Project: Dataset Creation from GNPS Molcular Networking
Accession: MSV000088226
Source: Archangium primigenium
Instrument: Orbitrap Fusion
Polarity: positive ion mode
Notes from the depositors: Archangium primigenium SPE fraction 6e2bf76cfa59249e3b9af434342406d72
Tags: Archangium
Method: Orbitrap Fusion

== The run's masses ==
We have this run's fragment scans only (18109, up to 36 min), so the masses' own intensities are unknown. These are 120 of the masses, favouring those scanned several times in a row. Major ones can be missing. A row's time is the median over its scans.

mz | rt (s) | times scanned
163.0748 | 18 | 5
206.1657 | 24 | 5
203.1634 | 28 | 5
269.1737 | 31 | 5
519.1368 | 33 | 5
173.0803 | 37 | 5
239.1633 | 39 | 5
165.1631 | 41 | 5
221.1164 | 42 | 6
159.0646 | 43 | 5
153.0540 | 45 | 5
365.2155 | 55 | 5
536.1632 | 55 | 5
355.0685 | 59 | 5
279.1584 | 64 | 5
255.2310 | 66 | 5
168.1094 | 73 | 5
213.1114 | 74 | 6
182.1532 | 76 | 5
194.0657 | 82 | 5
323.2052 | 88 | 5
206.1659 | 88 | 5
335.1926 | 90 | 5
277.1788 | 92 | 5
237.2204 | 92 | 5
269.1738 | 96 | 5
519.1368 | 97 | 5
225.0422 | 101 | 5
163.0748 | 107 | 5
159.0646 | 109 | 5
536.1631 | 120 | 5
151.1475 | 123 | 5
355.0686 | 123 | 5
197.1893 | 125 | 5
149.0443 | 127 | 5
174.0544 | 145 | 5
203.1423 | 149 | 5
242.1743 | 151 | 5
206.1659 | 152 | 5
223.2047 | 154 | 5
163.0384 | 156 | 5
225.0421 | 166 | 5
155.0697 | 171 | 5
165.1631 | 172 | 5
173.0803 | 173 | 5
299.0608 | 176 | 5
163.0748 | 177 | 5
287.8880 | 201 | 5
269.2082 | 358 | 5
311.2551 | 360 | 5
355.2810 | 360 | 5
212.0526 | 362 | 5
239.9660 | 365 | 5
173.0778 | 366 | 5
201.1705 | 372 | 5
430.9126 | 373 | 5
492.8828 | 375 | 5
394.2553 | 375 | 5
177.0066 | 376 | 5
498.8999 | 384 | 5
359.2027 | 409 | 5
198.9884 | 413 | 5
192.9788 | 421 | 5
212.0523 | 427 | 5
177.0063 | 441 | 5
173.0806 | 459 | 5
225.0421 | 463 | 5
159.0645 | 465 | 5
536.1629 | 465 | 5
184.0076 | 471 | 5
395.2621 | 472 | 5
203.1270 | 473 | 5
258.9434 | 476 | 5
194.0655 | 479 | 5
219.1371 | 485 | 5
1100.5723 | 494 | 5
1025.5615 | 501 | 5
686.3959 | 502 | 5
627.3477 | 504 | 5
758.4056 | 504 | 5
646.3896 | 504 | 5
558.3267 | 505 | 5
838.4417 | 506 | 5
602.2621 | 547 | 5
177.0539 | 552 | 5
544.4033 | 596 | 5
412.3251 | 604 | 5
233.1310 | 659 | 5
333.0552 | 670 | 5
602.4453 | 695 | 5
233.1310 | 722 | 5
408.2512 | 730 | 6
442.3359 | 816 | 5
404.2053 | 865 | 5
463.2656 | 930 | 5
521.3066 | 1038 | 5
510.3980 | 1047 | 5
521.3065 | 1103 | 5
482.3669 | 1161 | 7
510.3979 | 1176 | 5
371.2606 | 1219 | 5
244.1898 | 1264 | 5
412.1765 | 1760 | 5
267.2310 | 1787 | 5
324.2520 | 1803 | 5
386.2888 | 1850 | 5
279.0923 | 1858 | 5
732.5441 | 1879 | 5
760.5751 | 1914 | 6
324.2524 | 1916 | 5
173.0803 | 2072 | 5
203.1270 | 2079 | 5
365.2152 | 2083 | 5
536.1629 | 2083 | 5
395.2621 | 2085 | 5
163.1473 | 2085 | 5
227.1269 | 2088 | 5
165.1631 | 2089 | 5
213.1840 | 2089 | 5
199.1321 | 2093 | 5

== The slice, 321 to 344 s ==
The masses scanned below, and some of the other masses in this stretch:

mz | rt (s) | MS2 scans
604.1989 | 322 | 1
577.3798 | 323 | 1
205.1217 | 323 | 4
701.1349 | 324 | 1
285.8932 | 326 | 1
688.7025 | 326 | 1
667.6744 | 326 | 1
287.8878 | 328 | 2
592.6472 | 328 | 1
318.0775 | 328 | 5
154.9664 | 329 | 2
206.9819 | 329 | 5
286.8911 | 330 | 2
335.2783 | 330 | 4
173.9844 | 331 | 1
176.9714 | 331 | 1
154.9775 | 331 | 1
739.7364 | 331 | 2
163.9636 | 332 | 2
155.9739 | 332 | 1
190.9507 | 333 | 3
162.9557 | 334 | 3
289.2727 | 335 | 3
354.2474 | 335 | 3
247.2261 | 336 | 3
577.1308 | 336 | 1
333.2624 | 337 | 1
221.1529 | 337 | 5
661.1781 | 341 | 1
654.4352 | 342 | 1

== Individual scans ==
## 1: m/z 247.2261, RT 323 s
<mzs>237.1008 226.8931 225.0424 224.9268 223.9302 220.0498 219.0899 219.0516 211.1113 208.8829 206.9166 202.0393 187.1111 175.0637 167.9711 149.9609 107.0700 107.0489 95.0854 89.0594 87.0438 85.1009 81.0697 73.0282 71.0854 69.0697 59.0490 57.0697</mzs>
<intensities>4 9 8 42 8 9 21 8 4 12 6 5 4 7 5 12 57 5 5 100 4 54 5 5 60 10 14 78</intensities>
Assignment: Ion C14H31O3+, likely [M+H]+ of C14H30O3; structure open.
Assigned peaks:
m/z 57.0697 C4H9+ (loss of C10H22O3)
m/z 59.0490 C3H7O+ (loss of C11H24O2)
m/z 69.0697 C5H9+
m/z 71.0854 C5H11+ (loss of C9H20O3)
m/z 73.0282 C3H5O2+
m/z 81.0697 C6H9+
m/z 85.1009 C6H13+ (loss of C8H18O3)
m/z 95.0854 C7H11+
m/z 107.0700 C4H11O3+ (loss of C10H20)
Structure candidates for C14H30O3 [M+H]+, most likely first:
13% 2-(2-decoxyethoxy)ethanol, CCCCCCCCCCOCCOCCO
87% something else

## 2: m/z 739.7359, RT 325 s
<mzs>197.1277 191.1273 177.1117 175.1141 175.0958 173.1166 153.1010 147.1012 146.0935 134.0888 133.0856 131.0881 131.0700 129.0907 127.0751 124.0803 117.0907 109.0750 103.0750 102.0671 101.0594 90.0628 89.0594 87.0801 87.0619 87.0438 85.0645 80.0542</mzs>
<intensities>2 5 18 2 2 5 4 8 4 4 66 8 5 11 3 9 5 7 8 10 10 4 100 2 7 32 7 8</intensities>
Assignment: By mass alone: 147.1012 C7H15O3+, 129.0907 C7H13O2+, 117.0907 C6H13O2+, 103.0750 C5H11O2+, 101.0594 C5H9O2+, 89.0594 C4H9O2+, 87.0438 C4H7O2+, 85.0645 C5H9O+. Often a marker: 89.0594 (polyethylene glycol unit); isomers are possible.

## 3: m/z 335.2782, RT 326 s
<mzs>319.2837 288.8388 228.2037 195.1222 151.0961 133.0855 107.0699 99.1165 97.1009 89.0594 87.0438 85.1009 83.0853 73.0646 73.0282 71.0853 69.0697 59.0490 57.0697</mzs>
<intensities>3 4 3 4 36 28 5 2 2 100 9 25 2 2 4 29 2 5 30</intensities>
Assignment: Tentatively 2-[2-[2-(2-decoxyethoxy)ethoxy]ethoxy]ethanol, CCCCCCCCCCOCCOCCOCCOCCO or a related isomer (C18H38O5, [M+H]+).
Assigned peaks:
m/z 57.0697 C4H9+
m/z 59.0490 C3H7O+
m/z 71.0853 C5H11+
m/z 85.1009 C6H13+
m/z 87.0438 C4H7O2+
m/z 107.0699 C4H11O3+
m/z 151.0961 C6H15O4+ (loss of C12H24O)
m/z 195.1222 C8H19O5+ (loss of C10H20)

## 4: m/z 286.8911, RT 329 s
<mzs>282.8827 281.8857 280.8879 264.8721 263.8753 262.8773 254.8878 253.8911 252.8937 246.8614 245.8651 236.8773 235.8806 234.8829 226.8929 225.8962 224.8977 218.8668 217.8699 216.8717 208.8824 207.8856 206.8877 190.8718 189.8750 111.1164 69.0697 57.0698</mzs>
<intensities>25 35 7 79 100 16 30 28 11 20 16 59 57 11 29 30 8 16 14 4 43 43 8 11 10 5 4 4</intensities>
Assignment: Likely inorganic or metal-containing ion.

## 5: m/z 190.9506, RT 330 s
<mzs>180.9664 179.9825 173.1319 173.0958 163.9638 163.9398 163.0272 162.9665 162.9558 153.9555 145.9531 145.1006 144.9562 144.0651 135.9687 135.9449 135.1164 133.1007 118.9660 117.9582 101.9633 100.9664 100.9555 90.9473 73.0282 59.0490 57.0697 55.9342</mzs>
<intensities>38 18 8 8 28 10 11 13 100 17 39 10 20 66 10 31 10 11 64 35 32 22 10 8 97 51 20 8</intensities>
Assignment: Precursor loses HCN to 163.9398, CO to 162.9558.

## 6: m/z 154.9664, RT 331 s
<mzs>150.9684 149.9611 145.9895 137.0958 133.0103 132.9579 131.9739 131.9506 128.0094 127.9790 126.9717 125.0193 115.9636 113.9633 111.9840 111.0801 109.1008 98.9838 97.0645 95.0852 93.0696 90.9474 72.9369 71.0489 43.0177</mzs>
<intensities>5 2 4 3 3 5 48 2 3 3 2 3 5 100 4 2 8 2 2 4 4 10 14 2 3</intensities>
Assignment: Likely iron adduct ion: FeC4H5NO2+.

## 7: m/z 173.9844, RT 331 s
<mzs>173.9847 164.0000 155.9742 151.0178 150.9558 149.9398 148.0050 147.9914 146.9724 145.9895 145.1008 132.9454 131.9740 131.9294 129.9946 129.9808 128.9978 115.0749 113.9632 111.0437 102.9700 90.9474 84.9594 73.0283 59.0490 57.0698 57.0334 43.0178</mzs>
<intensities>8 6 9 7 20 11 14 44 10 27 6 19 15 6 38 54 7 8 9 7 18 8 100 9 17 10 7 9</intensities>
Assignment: Precursor loses CO to 145.9895, C2H2O to 131.9740, CO2 to 129.9946. By mass alone: 43.0178 C2H3O+.

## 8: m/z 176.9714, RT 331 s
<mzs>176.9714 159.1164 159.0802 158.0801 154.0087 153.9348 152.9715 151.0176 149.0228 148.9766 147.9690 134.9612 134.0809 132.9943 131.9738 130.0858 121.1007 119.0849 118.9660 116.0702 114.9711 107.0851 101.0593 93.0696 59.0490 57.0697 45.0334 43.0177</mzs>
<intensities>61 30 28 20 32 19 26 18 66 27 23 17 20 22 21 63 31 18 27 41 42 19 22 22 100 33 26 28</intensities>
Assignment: Precursor loses CO to 148.9766, C2H2O to 134.9612.

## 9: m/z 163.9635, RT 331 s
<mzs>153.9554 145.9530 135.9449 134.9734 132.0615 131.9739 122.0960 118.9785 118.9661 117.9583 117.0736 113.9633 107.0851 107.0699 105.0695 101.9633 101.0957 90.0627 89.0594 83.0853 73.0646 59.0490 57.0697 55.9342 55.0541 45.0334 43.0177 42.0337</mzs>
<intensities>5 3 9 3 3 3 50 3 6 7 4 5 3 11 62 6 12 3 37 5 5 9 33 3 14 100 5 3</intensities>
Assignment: No annotation.

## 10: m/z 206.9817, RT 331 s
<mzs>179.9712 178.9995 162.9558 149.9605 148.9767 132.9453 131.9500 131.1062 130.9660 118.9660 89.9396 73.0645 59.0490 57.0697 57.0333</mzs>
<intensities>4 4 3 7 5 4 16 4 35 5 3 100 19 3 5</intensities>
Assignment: Precursor loses C2H5NO2 to 131.9500.

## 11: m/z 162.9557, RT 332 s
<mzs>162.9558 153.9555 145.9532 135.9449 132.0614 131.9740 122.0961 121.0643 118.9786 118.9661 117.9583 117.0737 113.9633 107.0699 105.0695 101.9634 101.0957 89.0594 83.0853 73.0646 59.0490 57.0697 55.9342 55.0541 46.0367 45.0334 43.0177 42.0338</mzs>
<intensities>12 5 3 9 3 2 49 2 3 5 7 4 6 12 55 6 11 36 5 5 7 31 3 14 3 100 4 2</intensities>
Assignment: Unknown.

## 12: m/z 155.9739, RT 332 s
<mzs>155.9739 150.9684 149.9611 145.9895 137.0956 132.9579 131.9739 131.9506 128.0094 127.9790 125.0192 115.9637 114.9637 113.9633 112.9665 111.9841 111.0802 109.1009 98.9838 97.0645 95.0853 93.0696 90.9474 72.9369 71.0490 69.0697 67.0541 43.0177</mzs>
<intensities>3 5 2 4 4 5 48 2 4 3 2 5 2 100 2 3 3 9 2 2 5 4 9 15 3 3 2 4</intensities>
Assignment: Likely iron adduct ion: FeC4H6NO2+.

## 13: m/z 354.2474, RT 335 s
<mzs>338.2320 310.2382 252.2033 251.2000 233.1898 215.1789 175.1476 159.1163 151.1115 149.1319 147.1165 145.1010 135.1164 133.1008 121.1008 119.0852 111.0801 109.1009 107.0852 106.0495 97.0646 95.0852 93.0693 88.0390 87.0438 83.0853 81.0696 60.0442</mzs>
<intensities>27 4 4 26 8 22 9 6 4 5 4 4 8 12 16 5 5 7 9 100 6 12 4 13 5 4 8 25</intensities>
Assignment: Tentative composition C16H36NO7+. This scan alone may not settle the call.
Assigned peaks:
m/z 81.0696 C6H9+
m/z 87.0438 C4H7O2+
m/z 93.0693 C7H9+
m/z 95.0852 C7H11+
m/z 97.0646 C6H9O+
m/z 107.0852 C8H11+
m/z 109.1009 C8H13+
m/z 111.0801 C7H11O+
m/z 119.0852 C9H11+
m/z 121.1008 C9H13+
m/z 135.1164 C10H15+
m/z 147.1165 C11H15+
m/z 149.1319 C11H17+
m/z 151.1115 C10H15O+
m/z 159.1163 C12H15+
m/z 175.1476 C13H19+

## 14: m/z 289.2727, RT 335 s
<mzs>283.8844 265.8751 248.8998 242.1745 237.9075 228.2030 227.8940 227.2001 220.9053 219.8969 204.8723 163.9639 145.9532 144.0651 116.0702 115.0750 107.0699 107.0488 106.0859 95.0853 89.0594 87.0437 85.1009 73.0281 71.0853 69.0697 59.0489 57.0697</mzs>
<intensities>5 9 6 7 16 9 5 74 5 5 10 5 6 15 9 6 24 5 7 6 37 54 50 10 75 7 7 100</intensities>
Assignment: Ion C17H37O3+, likely [M+H]+ of C17H36O3; structure open.
Assigned peaks:
m/z 57.0697 C4H9+
m/z 59.0489 C3H7O+
m/z 69.0697 C5H9+
m/z 71.0853 C5H11+
m/z 73.0281 C3H5O2+
m/z 85.1009 C6H13+
m/z 87.0437 C4H7O2+
m/z 95.0853 C7H11+
m/z 107.0699 C4H11O3+ (loss of C13H26)
m/z 115.0750 C6H11O2+
m/z 227.2001 C14H27O2+

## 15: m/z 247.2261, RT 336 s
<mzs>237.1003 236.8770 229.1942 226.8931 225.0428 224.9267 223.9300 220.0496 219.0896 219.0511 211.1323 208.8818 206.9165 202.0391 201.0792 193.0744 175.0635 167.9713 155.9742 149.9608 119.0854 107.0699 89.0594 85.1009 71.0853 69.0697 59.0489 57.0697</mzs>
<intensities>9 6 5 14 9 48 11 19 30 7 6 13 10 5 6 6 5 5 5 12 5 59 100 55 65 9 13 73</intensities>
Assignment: Ion C14H31O3+, likely [M+H]+ of C14H30O3; structure open.
Assigned peaks:
m/z 57.0697 C4H9+ (loss of C10H22O3)
m/z 59.0489 C3H7O+ (loss of C11H24O2)
m/z 69.0697 C5H9+
m/z 71.0853 C5H11+ (loss of C9H20O3)
m/z 85.1009 C6H13+ (loss of C8H18O3)
m/z 107.0699 C4H11O3+ (loss of C10H20)
Structure candidates for C14H30O3 [M+H]+, most likely first:
13% 2-(2-decoxyethoxy)ethanol, CCCCCCCCCCOCCOCCO
87% something else

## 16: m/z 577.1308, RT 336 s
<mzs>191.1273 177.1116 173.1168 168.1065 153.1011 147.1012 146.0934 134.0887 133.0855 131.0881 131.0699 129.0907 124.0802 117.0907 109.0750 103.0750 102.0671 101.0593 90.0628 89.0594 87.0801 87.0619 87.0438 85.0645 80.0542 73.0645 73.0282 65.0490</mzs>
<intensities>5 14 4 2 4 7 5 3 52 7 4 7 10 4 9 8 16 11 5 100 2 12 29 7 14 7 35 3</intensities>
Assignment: Tentative formulas, best first: C30H25O12+ 0.15. By mass alone: 147.1012 C7H15O3+, 129.0907 C7H13O2+, 103.0750 C5H11O2+, 101.0593 C5H9O2+, 89.0594 C4H9O2+, 87.0438 C4H7O2+, 85.0645 C5H9O+, 73.0645 C4H9O+, 73.0282 C3H5O2+. Often a marker: 89.0594 (polyethylene glycol unit); isomers are possible.

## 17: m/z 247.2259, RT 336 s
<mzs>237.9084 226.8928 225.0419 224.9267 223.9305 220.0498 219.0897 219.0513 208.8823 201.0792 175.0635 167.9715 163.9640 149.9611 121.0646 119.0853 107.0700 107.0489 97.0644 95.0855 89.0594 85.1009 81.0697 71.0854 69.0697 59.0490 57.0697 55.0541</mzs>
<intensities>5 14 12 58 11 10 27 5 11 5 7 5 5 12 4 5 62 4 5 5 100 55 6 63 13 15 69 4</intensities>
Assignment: Ion C14H31O3+, likely [M+H]+ of C14H30O3; structure open.
Assigned peaks:
m/z 55.0541 C4H7+
m/z 57.0697 C4H9+ (loss of C10H22O3)
m/z 59.0490 C3H7O+ (loss of C11H24O2)
m/z 69.0697 C5H9+
m/z 71.0854 C5H11+ (loss of C9H20O3)
m/z 81.0697 C6H9+
m/z 85.1009 C6H13+ (loss of C8H18O3)
m/z 95.0855 C7H11+
m/z 97.0644 C6H9O+
m/z 107.0700 C4H11O3+ (loss of C10H20)
Structure candidates for C14H30O3 [M+H]+, most likely first:
13% 2-(2-decoxyethoxy)ethanol, CCCCCCCCCCOCCOCCO
87% something else

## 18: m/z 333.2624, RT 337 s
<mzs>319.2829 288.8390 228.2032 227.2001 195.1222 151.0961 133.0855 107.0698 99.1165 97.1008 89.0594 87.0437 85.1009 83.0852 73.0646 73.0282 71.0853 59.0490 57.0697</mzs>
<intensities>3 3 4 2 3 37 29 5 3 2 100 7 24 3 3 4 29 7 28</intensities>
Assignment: Ion formula C18H37O5+; adduct and structure open.
Assigned peaks:
m/z 57.0697 C4H9+
m/z 59.0490 C3H7O+
m/z 71.0853 C5H11+
m/z 73.0282 C3H5O2+
m/z 85.1009 C6H13+
m/z 87.0437 C4H7O2+
m/z 107.0698 C4H11O3+
m/z 151.0961 C6H15O4+ (loss of C12H22O)
Structure candidates, most likely first:
17% 2-[2-[2-[2-[(E)-dec-1-enoxy]ethoxy]ethoxy]ethoxy]ethanol, CCCCCCCCC=COCCOCCOCCOCCO as [M+H]+
13% 3,6,9,12,15-Pentaoxatricosan-1-ol, CCCCCCCCOCCOCCOCCOCCOCCO as [M+H-H2O]+
70% something else

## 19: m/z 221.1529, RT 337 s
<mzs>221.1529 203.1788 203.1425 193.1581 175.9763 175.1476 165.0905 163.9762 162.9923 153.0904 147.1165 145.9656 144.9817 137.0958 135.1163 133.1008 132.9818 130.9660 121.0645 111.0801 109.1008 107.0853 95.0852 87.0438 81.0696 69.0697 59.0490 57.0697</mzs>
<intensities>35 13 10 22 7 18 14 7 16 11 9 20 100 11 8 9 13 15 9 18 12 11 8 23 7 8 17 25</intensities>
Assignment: Ion C14H21O2+, likely [M+H]+ of C14H20O2; structure open.
Assigned peaks:
m/z 57.0697 C4H9+ (loss of C10H12O2)
m/z 59.0490 C3H7O+ (loss of C11H14O)
m/z 69.0697 C5H9+ (loss of C9H12O2)
m/z 81.0696 C6H9+ (loss of C8H12O2)
m/z 87.0438 C4H7O2+ (loss of C10H14)
m/z 95.0852 C7H11+ (loss of C7H10O2)
m/z 107.0853 C8H11+ (loss of C6H10O2)
m/z 109.1008 C8H13+ (loss of C6H8O2)
m/z 111.0801 C7H11O+ (loss of C7H10O)
m/z 121.0645 C8H9O+ (loss of C6H12O)
m/z 135.1163 C10H15+ (loss of C4H6O2)
m/z 137.0958 C9H13O+ (loss of C5H8O)
m/z 147.1165 C11H15+ (loss of C3H6O2)
m/z 153.0904 C9H13O2+ (loss of C5H8)
m/z 165.0905 C10H13O2+ (loss of C4H8)
m/z 175.1476 C13H19+ (loss of CH2O2)
m/z 193.1581 C13H21O+ (loss of CO)
m/z 203.1425 C14H19O+ (loss of H2O)
m/z 221.1529 precursor

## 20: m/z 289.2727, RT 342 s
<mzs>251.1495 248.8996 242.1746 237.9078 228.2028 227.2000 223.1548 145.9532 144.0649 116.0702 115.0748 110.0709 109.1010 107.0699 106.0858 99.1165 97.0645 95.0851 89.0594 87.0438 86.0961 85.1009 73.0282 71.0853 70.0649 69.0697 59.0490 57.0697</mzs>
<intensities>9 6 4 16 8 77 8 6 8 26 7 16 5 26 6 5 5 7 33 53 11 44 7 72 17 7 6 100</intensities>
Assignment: By mass alone: 107.0699 C4H11O3+, 99.1165 C7H15+, 89.0594 C4H9O2+, 87.0438 C4H7O2+, 86.0961 C5H12N+, 85.1009 C6H13+, 73.0282 C3H5O2+, 71.0853 C5H11+, 70.0649 C4H8N+, 69.0697 C5H9+, 59.0490 C3H7O+, 57.0697 C4H9+. Often a marker: 89.0594 (polyethylene glycol unit), 70.0649 (proline immonium); isomers are possible.

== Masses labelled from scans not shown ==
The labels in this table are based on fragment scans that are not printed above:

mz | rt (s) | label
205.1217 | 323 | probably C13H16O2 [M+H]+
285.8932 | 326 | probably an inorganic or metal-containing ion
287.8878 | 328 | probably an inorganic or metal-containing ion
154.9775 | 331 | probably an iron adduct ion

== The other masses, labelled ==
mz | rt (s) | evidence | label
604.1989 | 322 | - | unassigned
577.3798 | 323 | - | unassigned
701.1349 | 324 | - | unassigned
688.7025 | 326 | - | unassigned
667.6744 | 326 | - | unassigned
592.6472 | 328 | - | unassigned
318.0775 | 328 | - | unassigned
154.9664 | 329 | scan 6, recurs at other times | probably an iron adduct ion (perhaps background, or a peak's tail)
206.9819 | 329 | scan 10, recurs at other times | unassigned (perhaps background, or a peak's tail)
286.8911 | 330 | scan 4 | probably an inorganic or metal-containing ion
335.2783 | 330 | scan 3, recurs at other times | tentatively 2-[2-[2-(2-decoxyethoxy)ethoxy]ethoxy]ethanol or an isomer, C18H38O5 [M+H]+, usually a lab contaminant (perhaps background, or a peak's tail)
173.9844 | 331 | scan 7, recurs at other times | unassigned (perhaps background, or a peak's tail)
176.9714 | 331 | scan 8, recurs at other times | unassigned (perhaps background, or a peak's tail)
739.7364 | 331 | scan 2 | unassigned
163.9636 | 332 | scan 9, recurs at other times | unassigned (perhaps background, or a peak's tail)
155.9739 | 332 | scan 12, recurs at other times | probably an iron adduct ion (perhaps background, or a peak's tail)
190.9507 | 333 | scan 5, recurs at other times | unassigned (perhaps background, or a peak's tail)
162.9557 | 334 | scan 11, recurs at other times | unassigned (perhaps background, or a peak's tail)
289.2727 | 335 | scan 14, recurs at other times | probably C17H36O3 [M+H]+ (perhaps background, or a peak's tail)
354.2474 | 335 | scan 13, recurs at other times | tentatively C16H36NO7+ (perhaps background, or a peak's tail)
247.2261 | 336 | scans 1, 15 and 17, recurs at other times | probably C14H30O3 [M+H]+ (perhaps background, or a peak's tail)
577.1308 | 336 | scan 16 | unassigned
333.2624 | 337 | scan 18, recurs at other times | C18H37O5+ (perhaps background, or a peak's tail)
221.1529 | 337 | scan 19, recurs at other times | probably C14H20O2 [M+H]+ (perhaps background, or a peak's tail)
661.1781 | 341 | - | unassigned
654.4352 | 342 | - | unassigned